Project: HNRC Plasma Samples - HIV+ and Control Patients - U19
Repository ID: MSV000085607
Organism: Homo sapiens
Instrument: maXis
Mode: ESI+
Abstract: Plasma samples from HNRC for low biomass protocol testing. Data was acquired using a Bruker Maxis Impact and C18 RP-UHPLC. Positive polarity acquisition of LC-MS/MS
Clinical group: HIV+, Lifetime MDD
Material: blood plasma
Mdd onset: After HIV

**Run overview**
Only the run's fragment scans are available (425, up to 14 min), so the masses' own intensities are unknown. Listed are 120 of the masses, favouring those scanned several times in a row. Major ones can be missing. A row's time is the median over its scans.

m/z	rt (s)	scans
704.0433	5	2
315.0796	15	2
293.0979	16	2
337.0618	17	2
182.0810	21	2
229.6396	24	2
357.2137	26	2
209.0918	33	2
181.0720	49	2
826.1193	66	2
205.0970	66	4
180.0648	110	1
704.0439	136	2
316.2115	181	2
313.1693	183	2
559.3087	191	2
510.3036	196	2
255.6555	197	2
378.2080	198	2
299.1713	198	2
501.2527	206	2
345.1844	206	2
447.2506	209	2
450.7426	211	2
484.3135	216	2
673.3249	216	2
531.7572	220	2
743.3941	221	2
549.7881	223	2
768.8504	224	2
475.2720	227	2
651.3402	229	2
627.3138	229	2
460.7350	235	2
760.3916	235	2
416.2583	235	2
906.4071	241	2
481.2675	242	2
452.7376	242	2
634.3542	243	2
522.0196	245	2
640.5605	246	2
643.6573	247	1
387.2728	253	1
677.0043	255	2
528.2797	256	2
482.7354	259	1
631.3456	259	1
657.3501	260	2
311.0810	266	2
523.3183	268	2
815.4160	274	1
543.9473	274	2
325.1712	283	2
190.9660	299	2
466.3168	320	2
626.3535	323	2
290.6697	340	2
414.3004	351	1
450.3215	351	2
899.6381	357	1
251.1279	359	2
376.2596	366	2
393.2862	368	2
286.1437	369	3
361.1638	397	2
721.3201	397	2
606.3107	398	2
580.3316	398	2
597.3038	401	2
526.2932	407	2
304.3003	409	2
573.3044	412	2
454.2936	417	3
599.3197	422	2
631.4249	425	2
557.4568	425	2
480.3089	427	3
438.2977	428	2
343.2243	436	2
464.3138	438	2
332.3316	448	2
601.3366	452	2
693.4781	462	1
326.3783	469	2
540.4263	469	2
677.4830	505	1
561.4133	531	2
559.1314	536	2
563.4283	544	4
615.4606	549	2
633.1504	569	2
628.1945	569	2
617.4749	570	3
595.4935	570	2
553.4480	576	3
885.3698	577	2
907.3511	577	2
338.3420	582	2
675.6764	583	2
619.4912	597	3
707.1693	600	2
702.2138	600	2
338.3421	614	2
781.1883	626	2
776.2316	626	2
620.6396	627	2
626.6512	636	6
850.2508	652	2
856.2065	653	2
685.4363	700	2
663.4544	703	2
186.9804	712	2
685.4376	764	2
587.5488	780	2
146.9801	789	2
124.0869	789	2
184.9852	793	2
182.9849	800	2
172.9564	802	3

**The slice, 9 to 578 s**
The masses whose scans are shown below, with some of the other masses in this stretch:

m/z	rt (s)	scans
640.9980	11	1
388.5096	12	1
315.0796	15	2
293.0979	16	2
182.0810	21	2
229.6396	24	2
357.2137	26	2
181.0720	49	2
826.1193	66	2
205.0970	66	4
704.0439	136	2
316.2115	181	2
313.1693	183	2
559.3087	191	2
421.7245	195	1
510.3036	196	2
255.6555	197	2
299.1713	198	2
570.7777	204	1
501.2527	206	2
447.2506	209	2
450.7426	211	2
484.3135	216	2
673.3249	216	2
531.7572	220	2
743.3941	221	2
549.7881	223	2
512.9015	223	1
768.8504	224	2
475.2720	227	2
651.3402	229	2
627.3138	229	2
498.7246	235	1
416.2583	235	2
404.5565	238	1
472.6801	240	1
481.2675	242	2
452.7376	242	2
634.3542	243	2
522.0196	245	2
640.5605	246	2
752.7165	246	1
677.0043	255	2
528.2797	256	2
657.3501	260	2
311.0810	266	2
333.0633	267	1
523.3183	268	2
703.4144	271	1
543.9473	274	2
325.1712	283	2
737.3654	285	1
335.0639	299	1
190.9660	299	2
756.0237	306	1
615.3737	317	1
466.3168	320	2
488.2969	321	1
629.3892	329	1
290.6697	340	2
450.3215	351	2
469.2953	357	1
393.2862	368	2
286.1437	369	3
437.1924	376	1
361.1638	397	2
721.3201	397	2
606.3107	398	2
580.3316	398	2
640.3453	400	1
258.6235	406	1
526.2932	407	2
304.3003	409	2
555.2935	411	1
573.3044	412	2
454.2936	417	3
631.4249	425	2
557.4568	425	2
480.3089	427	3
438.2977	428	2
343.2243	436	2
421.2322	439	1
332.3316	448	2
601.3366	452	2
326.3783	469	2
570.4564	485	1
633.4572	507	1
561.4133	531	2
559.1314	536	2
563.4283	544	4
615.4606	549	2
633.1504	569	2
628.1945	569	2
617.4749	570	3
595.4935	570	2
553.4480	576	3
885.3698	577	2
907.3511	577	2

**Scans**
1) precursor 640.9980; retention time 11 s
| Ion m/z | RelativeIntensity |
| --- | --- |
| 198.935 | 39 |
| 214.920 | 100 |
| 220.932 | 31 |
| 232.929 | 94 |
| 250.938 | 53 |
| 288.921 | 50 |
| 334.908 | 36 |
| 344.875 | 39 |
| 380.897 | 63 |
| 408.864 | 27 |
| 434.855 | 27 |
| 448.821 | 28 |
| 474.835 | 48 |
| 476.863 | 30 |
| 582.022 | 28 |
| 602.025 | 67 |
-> Reads as inorganic or metal-containing ion. Confidence 0.65.

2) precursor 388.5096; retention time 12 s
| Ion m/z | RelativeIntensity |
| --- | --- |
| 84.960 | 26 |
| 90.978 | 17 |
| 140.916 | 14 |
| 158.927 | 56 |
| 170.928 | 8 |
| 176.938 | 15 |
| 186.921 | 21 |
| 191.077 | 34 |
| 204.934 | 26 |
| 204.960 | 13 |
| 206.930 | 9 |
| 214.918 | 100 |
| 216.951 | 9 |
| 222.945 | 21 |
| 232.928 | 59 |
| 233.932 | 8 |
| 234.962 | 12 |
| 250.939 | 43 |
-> Reads as inorganic or metal-containing ion. Confidence 0.80.

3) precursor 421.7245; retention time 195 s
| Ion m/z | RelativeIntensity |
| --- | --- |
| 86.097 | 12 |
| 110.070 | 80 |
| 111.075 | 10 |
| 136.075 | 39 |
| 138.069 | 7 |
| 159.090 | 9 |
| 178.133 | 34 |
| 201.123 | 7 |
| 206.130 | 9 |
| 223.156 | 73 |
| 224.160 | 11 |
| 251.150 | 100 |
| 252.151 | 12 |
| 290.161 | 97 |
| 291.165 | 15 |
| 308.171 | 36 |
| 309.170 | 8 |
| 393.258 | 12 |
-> Small ions: 110.070 C5H8N3+, 86.097 C5H12N+. Often a marker: 110.070 (histidine immonium); isomers are possible.

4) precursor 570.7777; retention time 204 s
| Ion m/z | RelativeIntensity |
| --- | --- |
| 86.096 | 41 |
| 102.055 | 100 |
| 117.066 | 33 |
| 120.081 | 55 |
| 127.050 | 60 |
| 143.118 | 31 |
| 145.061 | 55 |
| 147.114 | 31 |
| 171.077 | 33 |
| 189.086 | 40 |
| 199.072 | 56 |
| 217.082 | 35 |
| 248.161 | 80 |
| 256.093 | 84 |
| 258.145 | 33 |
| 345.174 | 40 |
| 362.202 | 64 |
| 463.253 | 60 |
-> Small ions: 145.061 C5H9N2O3+, 143.118 C7H15N2O+, 127.050 C5H7N2O2+, 120.081 C8H10N+, 117.066 C4H9N2O2+, 102.055 C4H8NO2+, 86.096 C5H12N+. Often a marker: 120.081 (phenylalanine immonium), 86.096 (leucine or isoleucine immonium); isomers are possible.

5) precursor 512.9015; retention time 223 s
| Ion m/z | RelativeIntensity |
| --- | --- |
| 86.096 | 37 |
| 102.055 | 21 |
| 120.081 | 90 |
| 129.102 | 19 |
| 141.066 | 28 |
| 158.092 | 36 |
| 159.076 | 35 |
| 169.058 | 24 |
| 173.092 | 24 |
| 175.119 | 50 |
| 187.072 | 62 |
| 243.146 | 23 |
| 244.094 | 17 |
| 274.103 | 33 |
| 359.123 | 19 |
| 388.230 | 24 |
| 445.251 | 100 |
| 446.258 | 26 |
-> Small ions: 173.092 C7H13N2O3+, 159.076 C6H11N2O3+, 158.092 C6H12N3O2+, 141.066 C6H9N2O2+, 129.102 C6H13N2O+, 120.081 C8H10N+, 102.055 C4H8NO2+, 86.096 C5H12N+. Often a marker: 120.081 (phenylalanine immonium), 86.096 (leucine or isoleucine immonium); isomers are possible.

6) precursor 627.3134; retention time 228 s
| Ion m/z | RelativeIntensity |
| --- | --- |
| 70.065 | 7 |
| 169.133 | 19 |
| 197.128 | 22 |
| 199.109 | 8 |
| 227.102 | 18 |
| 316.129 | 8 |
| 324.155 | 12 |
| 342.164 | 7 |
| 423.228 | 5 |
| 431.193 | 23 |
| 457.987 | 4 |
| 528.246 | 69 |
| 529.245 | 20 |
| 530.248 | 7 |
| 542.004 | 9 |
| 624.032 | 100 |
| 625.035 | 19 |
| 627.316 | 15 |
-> C31H43N6O8+; most likely C31H42N6O8 as [M+H]+. No structure assigned. Confidence 0.98.
Possible structures for C31H42N6O8 [M+H]+ (probability): CC(C)C(N)C(=O)N1CCCC1C(=O)N1CCCC1C(=O)NC(CCC(=O)O)C(=O)NC(Cc1c[nH]c2ccccc12)C(=O)O (in silico) 23%; something else 77%
Peak assignments: 70.065 C4H8N+; 169.133 C9H17N2O+; 197.128 C10H17N2O2+; 227.102 C10H15N2O4+; 316.129 C16H18N3O4+; 324.155 C15H22N3O5+; 423.228 C25H31N2O4+; 431.193 C21H27N4O6+; 529.245 C30H33N4O5+; 627.316 C31H43N6O8+ precursor

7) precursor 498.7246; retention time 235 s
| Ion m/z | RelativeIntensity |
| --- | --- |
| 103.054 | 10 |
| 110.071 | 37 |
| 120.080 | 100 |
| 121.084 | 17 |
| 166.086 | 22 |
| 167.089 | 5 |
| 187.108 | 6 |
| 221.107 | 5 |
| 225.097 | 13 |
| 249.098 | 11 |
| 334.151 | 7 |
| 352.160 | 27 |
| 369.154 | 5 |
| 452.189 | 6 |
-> Small ions: 120.080 C8H10N+, 110.071 C5H8N3+, 103.054 C8H7+. Often a marker: 120.080 (phenylalanine immonium), 110.071 (histidine immonium); isomers are possible.

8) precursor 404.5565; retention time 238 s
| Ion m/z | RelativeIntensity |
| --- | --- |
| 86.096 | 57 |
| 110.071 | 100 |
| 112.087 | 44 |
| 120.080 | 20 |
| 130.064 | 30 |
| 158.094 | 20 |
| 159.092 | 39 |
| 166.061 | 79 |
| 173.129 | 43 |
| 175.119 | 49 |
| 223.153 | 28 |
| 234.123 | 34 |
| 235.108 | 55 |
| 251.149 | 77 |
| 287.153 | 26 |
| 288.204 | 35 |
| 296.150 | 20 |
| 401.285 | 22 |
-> Small ions: 159.092 C10H11N2+, 120.080 C8H10N+, 112.087 C5H10N3+, 110.071 C5H8N3+, 86.096 C5H12N+. Often a marker: 159.092 (tryptophan immonium), 120.080 (phenylalanine immonium), 110.071 (histidine immonium); isomers are possible.

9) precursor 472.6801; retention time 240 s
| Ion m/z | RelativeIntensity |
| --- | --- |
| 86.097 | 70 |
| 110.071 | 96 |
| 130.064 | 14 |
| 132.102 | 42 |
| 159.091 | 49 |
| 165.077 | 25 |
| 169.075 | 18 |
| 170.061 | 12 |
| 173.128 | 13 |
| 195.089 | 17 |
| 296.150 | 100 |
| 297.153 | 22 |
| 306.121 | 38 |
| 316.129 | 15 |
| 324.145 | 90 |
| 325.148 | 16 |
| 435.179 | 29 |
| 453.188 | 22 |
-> Small ions: 173.128 C8H17N2O2+, 159.091 C10H11N2+, 132.102 C6H14NO2+, 130.064 C9H8N+, 110.071 C5H8N3+, 86.097 C5H12N+. Often a marker: 159.091 (tryptophan immonium), 110.071 (histidine immonium), 86.097 (leucine or isoleucine immonium); isomers are possible.

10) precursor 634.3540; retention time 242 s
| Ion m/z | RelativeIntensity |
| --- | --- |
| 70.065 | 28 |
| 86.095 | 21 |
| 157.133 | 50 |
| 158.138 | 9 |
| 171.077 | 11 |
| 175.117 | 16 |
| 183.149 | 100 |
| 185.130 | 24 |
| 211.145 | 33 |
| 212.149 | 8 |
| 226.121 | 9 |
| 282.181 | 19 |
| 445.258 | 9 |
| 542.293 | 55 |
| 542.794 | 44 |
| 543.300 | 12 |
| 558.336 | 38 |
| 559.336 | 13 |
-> Small ions: 70.065 C4H8N+. Often a marker: 70.065 (proline immonium); isomers are possible.

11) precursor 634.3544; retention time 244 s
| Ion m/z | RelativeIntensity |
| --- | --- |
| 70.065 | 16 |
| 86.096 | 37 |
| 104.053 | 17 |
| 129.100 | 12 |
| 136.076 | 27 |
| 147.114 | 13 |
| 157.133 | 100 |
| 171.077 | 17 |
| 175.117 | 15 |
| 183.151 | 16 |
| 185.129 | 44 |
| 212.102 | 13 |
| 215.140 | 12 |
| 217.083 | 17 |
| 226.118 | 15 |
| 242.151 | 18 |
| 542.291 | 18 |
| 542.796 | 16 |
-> Small ions: 171.077 C7H11N2O3+, 136.076 C8H10NO+, 86.096 C5H12N+, 70.065 C4H8N+. Often a marker: 136.076 (tyrosine immonium), 86.096 (leucine or isoleucine immonium), 70.065 (proline immonium); isomers are possible.

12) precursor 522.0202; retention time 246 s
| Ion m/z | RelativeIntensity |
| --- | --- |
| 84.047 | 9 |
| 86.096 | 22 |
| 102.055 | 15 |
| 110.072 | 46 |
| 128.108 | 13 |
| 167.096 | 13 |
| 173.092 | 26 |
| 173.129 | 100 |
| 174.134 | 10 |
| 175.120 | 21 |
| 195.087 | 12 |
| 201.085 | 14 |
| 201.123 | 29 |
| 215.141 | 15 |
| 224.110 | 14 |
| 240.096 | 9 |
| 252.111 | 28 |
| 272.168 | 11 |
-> Small ions: 173.092 C7H13N2O3+, 102.055 C4H8NO2+, 86.096 C5H12N+. Often a marker: 86.096 (leucine or isoleucine immonium); isomers are possible.

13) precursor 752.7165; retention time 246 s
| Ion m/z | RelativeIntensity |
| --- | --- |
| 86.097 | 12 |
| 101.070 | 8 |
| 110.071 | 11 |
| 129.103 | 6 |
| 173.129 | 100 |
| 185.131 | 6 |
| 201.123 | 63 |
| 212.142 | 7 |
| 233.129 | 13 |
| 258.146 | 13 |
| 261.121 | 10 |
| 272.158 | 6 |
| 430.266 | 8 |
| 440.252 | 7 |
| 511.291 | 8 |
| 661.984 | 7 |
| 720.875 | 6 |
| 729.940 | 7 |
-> Small ions: 129.103 C6H13N2O+, 110.071 C5H8N3+, 101.070 C4H9N2O+, 86.097 C5H12N+.

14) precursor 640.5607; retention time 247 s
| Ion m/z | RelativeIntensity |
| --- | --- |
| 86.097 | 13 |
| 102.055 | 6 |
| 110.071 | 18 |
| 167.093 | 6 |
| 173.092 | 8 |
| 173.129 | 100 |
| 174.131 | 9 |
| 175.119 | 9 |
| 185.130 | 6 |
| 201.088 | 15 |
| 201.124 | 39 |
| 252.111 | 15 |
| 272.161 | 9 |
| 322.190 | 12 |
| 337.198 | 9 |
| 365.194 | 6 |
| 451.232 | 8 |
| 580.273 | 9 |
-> Small ions: 173.092 C7H13N2O3+, 110.071 C5H8N3+, 102.055 C4H8NO2+, 86.097 C5H12N+. Often a marker: 110.071 (histidine immonium); isomers are possible.

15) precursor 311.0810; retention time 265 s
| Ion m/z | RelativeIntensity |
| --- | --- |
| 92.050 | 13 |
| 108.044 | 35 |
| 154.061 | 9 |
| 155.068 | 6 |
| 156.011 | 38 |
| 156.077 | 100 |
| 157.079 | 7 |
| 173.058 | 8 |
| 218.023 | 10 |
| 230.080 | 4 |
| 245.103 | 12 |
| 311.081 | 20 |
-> [M+H]+ of C12H14N4O4S, probably Sulfadimethoxine, COc1cc(NS(=O)(=O)c2ccc(N)cc2)nc(OC)n1. Confidence 0.79.
Possible structures for C12H14N4O4S [M+H]+ (probability): Sulfadimethoxine, COc1cc(NS(=O)(=O)c2ccc(N)cc2)nc(OC)n1 79%; sulphamoprine, COc1cc(OC)nc(NS(=O)(=O)c2ccc(N)cc2)n1 9%; Sulfadoxine, COc1ncnc(NS(=O)(=O)c2ccc(N)cc2)c1OC 5%; something else 7%
Peak assignments: 92.050 C6H6N+ (piece *c1ccc(N)cc1); 108.044 C6H6NO+; 154.061 C6H8N3O2+ (piece *Nc1cc(OC)nc(OC)n1); 156.011 C6H6NO2S+ (piece *S(=O)(=O)c1ccc(N)cc1); 156.077 C6H10N3O2+ (piece *Nc1cc(OC)nc(OC)n1); 218.023 C6H8N3O4S+ (piece *S(=O)(=O)Nc1cc(OC)nc(OC)n1); 245.103 C12H13N4O2+; 311.081 C12H15N4O4S+ precursor

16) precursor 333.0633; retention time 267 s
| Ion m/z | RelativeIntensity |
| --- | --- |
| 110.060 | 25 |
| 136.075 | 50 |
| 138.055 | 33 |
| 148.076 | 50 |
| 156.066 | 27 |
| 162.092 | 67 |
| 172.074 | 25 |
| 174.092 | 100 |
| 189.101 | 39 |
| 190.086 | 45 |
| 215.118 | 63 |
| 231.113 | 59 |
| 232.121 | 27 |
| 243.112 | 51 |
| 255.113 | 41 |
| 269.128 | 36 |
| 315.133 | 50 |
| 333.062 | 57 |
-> Comes out with scan 15, and the two masses fit one molecule, C12H14N4O4S, as [M+H]+ there and [M+Na]+ here. The ion is then C12H14N4NaO4S+.

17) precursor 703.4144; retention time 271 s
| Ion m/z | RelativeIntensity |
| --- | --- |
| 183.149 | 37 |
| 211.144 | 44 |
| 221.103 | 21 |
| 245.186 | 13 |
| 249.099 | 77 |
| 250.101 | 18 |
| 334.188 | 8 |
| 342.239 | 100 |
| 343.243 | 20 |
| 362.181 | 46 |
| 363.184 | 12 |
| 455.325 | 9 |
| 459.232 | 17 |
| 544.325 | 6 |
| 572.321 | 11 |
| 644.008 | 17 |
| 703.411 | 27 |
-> C34H55N8O8+; most likely C34H54N8O8 as [M+H]+. No structure assigned. Confidence 0.89.
Peak assignments: 183.149 C10H19N2O+; 211.144 C11H19N2O2+; 221.103 C10H13N4O2+; 245.186 C12H25N2O3+; 249.099 C11H13N4O3+; 703.411 C34H55N8O8+ precursor

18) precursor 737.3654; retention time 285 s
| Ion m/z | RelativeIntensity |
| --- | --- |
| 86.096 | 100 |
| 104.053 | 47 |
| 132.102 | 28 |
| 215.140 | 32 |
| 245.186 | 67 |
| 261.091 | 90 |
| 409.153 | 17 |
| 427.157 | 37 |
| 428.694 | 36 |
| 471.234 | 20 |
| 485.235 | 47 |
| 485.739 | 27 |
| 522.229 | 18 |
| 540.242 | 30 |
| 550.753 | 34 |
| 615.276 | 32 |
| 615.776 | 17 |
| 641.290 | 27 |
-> Small ions: 132.102 C6H14NO2+, 86.096 C5H12N+. Often a marker: 86.096 (leucine or isoleucine immonium); isomers are possible.

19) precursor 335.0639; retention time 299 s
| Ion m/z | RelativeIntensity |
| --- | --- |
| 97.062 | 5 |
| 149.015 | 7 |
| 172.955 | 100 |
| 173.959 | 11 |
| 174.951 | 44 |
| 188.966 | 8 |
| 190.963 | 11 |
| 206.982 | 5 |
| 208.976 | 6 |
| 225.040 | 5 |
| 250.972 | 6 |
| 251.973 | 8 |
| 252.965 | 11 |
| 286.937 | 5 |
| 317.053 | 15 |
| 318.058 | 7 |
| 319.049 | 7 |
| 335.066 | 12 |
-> Reads as inorganic or metal-containing ion. Confidence 0.80.

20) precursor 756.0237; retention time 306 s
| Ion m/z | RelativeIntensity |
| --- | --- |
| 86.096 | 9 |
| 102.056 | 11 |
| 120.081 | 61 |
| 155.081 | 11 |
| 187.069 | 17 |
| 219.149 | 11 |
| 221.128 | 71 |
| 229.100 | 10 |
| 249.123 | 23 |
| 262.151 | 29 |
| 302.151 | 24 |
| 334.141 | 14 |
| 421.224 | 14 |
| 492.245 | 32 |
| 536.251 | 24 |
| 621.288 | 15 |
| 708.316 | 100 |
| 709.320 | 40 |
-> Small ions: 155.081 C7H11N2O2+, 120.081 C8H10N+, 86.096 C5H12N+. Often a marker: 120.081 (phenylalanine immonium); isomers are possible.

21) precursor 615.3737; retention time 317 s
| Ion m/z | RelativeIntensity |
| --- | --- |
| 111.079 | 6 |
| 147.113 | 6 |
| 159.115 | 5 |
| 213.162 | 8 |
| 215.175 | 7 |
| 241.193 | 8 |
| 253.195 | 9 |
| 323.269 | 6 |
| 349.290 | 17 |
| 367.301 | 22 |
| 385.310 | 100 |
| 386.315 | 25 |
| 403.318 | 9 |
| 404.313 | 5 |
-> Ion formula probably C32H55O11+. This spectrum alone may not be enough to confirm it. Confidence 0.64.
Peak assignments: 111.079 C7H11O+; 253.195 C19H25+; 385.310 C26H41O2+

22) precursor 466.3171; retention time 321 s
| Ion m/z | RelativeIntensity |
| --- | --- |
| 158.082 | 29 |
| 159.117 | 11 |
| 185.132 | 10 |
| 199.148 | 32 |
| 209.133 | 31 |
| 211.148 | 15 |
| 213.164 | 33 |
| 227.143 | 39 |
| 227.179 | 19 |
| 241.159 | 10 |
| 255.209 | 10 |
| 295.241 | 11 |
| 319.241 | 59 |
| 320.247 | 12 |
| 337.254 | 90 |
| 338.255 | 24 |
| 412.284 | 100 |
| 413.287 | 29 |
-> Putatively glycocholic acid (C26H43NO6, [M+H]+): CC(CCC(=O)NCC(=O)O)C1CCC2C3C(O)CC4CC(O)CCC4(C)C3CC(O)C12C.
Peak assignments: 158.082 C7H12NO3+ (piece *C(C)CCC(=O)NCC(=O)O); 159.117 C12H15+; 185.132 C14H17+; 199.148 C15H19+; 209.133 C16H17+; 211.148 C16H19+; 213.164 C16H21+; 227.143 C16H19O+; 227.179 C17H23+; 241.159 C17H21O+; 319.241 C24H31+; 337.254 C24H33O+; 412.284 C26H38NO3+

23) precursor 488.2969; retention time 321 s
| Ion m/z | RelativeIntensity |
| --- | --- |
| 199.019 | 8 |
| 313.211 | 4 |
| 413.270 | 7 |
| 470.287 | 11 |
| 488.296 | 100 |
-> Appears at about the same time as scan 22, and the two masses fit one molecule, C26H43NO6, as [M+H]+ there and [M+Na]+ here. The ion is then C26H43NNaO6+.
Possible structures for C26H43NO6 [M+Na]+ (probability): CC(CCC(=O)NCC(=O)O)C1CCC2C3CC(O)C4CC(O)CCC4(C)C3CC(O)C12C 6%; glycocholic acid, CC(CCC(=O)NCC(=O)O)C1CCC2C3C(O)CC4CC(O)CCC4(C)C3CC(O)C12C 4%; glycohyocholic acid, CC(CCC(=O)NCC(=O)O)C1CCC2C3C(O)C(O)C4CC(O)CCC4(C)C3CCC12C 4%; CC(CCC(=O)NCC(=O)O)C1CCC2C3(O)CCC4CC(O)CCC4(C)C3CC(O)C12C 4%; something else 82%
Peak assignments: 413.270 C26H37O4+; 470.287 C26H41NNaO5+; 488.296 C26H43NNaO6+ precursor

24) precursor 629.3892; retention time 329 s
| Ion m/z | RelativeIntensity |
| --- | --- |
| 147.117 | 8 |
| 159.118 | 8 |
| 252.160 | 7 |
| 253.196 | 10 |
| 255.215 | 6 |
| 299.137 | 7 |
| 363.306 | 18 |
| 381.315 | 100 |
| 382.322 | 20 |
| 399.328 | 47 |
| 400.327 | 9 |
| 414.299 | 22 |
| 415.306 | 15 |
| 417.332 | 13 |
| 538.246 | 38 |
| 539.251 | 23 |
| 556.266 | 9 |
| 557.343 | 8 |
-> Ion formula C33H57O11+; adduct and structure open. A better scan would help confirm this. Some main peaks are unassigned, so the spectrum may be mixed.

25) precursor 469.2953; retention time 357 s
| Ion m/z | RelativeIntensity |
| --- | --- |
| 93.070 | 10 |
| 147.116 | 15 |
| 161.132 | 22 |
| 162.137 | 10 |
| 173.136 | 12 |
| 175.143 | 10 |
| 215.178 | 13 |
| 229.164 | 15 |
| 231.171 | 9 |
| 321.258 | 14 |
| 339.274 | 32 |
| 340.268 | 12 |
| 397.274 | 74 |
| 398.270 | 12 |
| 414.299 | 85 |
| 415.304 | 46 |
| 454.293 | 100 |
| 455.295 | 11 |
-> Small ions: 161.132 C12H17+, 147.116 C11H15+, 93.070 C7H9+.

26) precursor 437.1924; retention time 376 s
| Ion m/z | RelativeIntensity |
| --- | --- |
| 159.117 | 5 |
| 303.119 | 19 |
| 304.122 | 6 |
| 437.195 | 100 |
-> Ion formula probably C24H30NaO6+. A better scan would help confirm this. Confidence 0.84.
Possible structures for C24H30O6 [M+Na]+ (probability): Dimethyldibenzylidene sorbitol, Cc1ccc(C2OC3COC(c4ccc(C)c(C)c4)OC3C(C(O)CO)O2)cc1C 17%; CCc1ccc(C2OC3COC(c4ccc(CC)cc4)OC3C(C(O)CO)O2)cc1 7%; something else 76%
Peak assignments: 159.117 C12H15+; 303.119 C15H20NaO5+; 437.195 C24H30NaO6+ precursor

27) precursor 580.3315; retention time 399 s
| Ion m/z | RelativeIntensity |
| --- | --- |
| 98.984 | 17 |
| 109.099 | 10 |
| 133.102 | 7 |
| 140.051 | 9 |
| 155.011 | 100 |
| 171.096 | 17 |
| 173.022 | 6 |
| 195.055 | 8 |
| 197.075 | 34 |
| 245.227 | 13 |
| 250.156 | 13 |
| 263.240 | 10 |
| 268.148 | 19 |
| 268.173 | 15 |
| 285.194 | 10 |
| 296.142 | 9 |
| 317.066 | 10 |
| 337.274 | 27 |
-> Ion formula probably C32H46N5O3S+.

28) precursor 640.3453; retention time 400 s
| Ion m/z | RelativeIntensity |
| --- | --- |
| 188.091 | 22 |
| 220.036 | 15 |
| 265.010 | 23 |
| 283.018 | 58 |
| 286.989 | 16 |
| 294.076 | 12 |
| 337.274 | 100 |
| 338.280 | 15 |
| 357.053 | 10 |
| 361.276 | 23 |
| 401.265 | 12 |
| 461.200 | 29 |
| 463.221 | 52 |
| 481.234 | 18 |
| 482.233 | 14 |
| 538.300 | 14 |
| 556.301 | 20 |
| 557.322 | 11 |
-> Ion formula probably C29H55NO12P+. Confidence 0.55.
Possible structures for C29H54NO12P [M+H]+ (probability): CCCCCC=CCC=CCCCCCCCC(=O)OCC(O)COP(=O)(O)OCCNCC1(O)OCC(O)C(O)C1O 26%; CCCCCC=CCC=CCCCCCCCC(=O)OC(CO)COP(=O)(O)OCCNCC1(O)OCC(O)C(O)C1O 17%; Hexosyl LPE 18:2, CCCCCC=CCC=CCCCCCCCC(=O)OC(CO)COP(=O)(O)OCCNC1OC(CO)C(O)C(O)C1O 6%; something else 51%
Peak assignments: 188.091 C8H14NO4+; 220.036 C7H11NO5P+; 265.010 C8H10O8P+; 294.076 C17H12NO4+; 337.274 C21H37O3+; 361.276 C26H35N+•; 401.265 C18H42O7P+; 482.233 C17H41NO12P+; 556.301 C28H47NO8P+

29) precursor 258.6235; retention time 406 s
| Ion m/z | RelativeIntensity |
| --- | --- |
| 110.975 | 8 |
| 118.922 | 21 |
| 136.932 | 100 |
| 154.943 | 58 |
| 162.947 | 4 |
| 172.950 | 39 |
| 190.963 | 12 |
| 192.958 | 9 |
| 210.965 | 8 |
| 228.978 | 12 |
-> Reads as inorganic or metal-containing ion. Confidence 0.80.

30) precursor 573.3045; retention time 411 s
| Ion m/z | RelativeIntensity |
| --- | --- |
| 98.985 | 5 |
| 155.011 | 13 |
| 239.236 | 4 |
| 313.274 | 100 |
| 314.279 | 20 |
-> Likely the lipid LPI 16:0 (C25H49O12P, [M+H]+). Confidence 0.90.
Peak assignments: 155.011 C3H8O5P+; 239.236 C16H31O+; 313.274 C19H37O3+

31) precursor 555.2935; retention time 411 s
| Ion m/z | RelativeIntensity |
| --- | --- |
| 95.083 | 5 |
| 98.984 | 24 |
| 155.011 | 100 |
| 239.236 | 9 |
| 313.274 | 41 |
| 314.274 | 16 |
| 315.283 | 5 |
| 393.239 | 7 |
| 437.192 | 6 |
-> Comes out with scan 30, and the two masses fit one molecule, C25H49O12P, as [M+H]+ there and [M+H-H2O]+ here. Tentatively the lipid LPI 16:0 (C25H49O12P, [M+H-H2O]+). Confidence 0.63.
Peak assignments: 98.984 H4O4P+; 155.011 C3H8O5P+; 239.236 C16H31O+; 313.274 C19H37O3+; 393.239 C19H38O6P+; 437.192 C19H34O9P+

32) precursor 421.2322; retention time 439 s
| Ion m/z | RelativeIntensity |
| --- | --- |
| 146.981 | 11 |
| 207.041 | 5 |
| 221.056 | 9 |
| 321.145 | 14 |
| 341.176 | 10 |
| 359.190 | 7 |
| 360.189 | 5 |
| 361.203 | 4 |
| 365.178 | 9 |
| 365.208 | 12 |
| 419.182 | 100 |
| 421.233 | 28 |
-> Ion formula probably C18H39NaO7P+. This spectrum alone may not be enough to confirm it. Some main peaks are unassigned, so the spectrum may be mixed.

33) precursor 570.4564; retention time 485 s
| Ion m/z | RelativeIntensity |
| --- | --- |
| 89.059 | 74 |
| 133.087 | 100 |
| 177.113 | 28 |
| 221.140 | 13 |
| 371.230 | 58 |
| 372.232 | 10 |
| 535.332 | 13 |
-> Ion formula probably C29H64NO9+. A better scan would help confirm this.

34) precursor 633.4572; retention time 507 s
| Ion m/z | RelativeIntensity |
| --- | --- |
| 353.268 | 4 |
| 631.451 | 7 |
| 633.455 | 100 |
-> Ion formula probably C32H66NaO10+. Another ion of the same compound would help confirm this.

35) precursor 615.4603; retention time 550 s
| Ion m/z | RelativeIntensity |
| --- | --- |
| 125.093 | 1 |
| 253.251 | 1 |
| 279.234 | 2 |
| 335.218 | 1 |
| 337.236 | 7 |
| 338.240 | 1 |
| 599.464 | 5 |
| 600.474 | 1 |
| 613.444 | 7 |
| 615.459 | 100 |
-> C36H64NaO6+; most likely C36H64O6 as [M+Na]+. No structure assigned.

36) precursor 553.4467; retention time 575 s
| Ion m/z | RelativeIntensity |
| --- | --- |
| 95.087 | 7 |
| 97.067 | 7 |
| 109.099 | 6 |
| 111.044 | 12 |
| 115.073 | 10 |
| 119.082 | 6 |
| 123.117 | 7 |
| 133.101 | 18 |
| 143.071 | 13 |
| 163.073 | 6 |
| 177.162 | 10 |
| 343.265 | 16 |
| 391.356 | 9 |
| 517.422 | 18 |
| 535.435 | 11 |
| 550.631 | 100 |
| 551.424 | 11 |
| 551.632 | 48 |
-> Ion formula probably C33H61O6+. Some main peaks are unassigned, so the spectrum may be mixed.

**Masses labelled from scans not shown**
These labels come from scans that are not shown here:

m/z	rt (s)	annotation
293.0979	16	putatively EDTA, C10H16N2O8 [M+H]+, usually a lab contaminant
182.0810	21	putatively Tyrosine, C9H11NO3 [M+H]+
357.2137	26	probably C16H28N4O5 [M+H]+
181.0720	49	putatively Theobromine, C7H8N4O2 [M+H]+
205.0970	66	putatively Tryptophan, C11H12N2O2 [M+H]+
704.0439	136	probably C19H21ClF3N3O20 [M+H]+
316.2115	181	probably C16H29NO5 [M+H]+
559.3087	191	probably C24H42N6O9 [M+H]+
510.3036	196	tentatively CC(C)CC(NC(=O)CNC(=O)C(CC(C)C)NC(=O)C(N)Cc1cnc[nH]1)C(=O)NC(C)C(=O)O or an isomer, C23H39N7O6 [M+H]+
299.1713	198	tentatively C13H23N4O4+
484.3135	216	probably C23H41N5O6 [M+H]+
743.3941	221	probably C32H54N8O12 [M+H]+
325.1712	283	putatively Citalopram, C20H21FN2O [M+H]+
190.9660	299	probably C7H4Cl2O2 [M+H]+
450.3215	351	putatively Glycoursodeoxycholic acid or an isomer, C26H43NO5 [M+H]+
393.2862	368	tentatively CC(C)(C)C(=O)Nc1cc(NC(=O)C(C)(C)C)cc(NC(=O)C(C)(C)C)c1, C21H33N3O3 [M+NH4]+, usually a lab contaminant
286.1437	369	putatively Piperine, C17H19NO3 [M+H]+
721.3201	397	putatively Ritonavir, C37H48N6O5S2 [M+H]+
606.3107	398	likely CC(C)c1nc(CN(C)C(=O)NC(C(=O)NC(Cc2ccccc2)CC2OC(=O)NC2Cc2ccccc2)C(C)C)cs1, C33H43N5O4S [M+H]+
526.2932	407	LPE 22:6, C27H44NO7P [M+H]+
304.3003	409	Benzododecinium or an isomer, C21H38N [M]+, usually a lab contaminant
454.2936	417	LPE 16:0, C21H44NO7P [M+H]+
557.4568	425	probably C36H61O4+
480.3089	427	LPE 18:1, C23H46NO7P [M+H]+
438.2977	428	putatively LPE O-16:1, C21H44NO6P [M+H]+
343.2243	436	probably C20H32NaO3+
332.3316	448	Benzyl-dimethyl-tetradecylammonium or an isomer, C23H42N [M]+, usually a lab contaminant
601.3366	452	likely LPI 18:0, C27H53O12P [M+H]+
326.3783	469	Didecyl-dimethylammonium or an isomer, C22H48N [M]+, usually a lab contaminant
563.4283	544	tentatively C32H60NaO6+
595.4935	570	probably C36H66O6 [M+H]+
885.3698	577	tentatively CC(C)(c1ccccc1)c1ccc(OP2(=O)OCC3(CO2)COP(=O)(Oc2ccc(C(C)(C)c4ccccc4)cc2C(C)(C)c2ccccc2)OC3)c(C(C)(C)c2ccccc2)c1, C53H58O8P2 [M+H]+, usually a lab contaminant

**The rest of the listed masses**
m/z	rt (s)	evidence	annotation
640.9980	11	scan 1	probably an inorganic or metal-containing ion
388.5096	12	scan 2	probably an inorganic or metal-containing ion
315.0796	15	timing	probably [M+Na]+ of the molecule that gives 293.0979 (putatively EDTA), usually a lab contaminant
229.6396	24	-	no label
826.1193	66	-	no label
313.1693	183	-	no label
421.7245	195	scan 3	no label
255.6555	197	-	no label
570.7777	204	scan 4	no label
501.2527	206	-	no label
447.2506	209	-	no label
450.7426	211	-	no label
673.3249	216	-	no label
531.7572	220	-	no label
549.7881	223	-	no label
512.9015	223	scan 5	no label
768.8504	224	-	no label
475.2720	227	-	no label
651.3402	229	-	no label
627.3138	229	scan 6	probably C31H42N6O8 [M+H]+
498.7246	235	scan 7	no label
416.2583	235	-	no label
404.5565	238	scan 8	no label
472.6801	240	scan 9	no label
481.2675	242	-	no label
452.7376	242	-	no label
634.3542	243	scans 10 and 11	no label
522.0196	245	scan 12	no label
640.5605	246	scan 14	no label
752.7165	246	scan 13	no label
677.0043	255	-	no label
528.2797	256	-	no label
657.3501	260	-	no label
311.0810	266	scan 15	likely Sulfadimethoxine, C12H14N4O4S [M+H]+, often an added standard
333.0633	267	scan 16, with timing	probably [M+Na]+ of the molecule that gives 311.0810 (likely Sulfadimethoxine), often an added standard
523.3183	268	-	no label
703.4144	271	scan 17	probably C34H54N8O8 [M+H]+
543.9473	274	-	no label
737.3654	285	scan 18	no label
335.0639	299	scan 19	probably an inorganic or metal-containing ion
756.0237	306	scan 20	no label
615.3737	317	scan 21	tentatively C32H55O11+
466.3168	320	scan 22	putatively glycocholic acid, C26H43NO6 [M+H]+
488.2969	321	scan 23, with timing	probably [M+Na]+ of the molecule that gives 466.3168 (putatively glycocholic acid)
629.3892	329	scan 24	probably C33H57O11+ (the spectrum may be mixed)
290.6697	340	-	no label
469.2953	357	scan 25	no label
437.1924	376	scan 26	tentatively C24H30NaO6+
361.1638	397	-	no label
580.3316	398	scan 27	tentatively C32H46N5O3S+
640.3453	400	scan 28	tentatively C29H55NO12P+
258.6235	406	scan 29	probably an inorganic or metal-containing ion
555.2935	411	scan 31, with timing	probably [M+H-H2O]+ of the molecule that gives 573.3044 (likely LPI 16:0)
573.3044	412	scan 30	likely LPI 16:0, C25H49O12P [M+H]+
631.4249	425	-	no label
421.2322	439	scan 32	tentatively C18H39NaO7P+ (the spectrum may be mixed)
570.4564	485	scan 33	tentatively C29H64NO9+
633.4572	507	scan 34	tentatively C32H66NaO10+
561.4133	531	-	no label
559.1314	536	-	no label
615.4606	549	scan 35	probably C36H64O6 [M+Na]+
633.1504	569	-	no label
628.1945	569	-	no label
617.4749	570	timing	probably [M+Na]+ of the molecule that gives 595.4935 (C36H66O6)
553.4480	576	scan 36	tentatively C33H61O6+ (the spectrum may be mixed)
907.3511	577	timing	probably [M+Na]+ of the molecule that gives 885.3698 (C53H58O8P2), usually a lab contaminant

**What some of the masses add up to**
- At 16 s, 2 masses probably come from one molecule, putatively EDTA (C10H16N2O8), usually a lab contaminant: 293.0979 [M+H]+ and 315.0796 [M+Na]+.
- At 266 s, 2 masses probably come from one molecule, likely Sulfadimethoxine (C12H14N4O4S), often an added standard: 311.0810 [M+H]+ and 333.0633 [M+Na]+.
- At 320 s, 2 masses probably come from one molecule, putatively glycocholic acid (C26H43NO6): 466.3168 [M+H]+ and 488.2969 [M+Na]+.
- At 412 s, 2 masses probably come from one molecule, likely LPI 16:0 (C25H49O12P): 573.3044 [M+H]+ and 555.2935 [M+H-H2O]+.
- At 570 s, 2 masses probably come from one molecule, C36H66O6: 595.4935 [M+H]+ and 617.4749 [M+Na]+.
- At 577 s, 2 masses probably come from one molecule, tentatively CC(C)(c1ccccc1)c1ccc(OP2(=O)OCC3(CO2)COP(=O)(Oc2ccc(C(C)(C)c4ccccc4)cc2C(C)(C)c2ccccc2)OC3)c(C(C)(C)c2ccccc2)c1 (C53H58O8P2), usually a lab contaminant: 885.3698 [M+H]+ and 907.3511 [M+Na]+.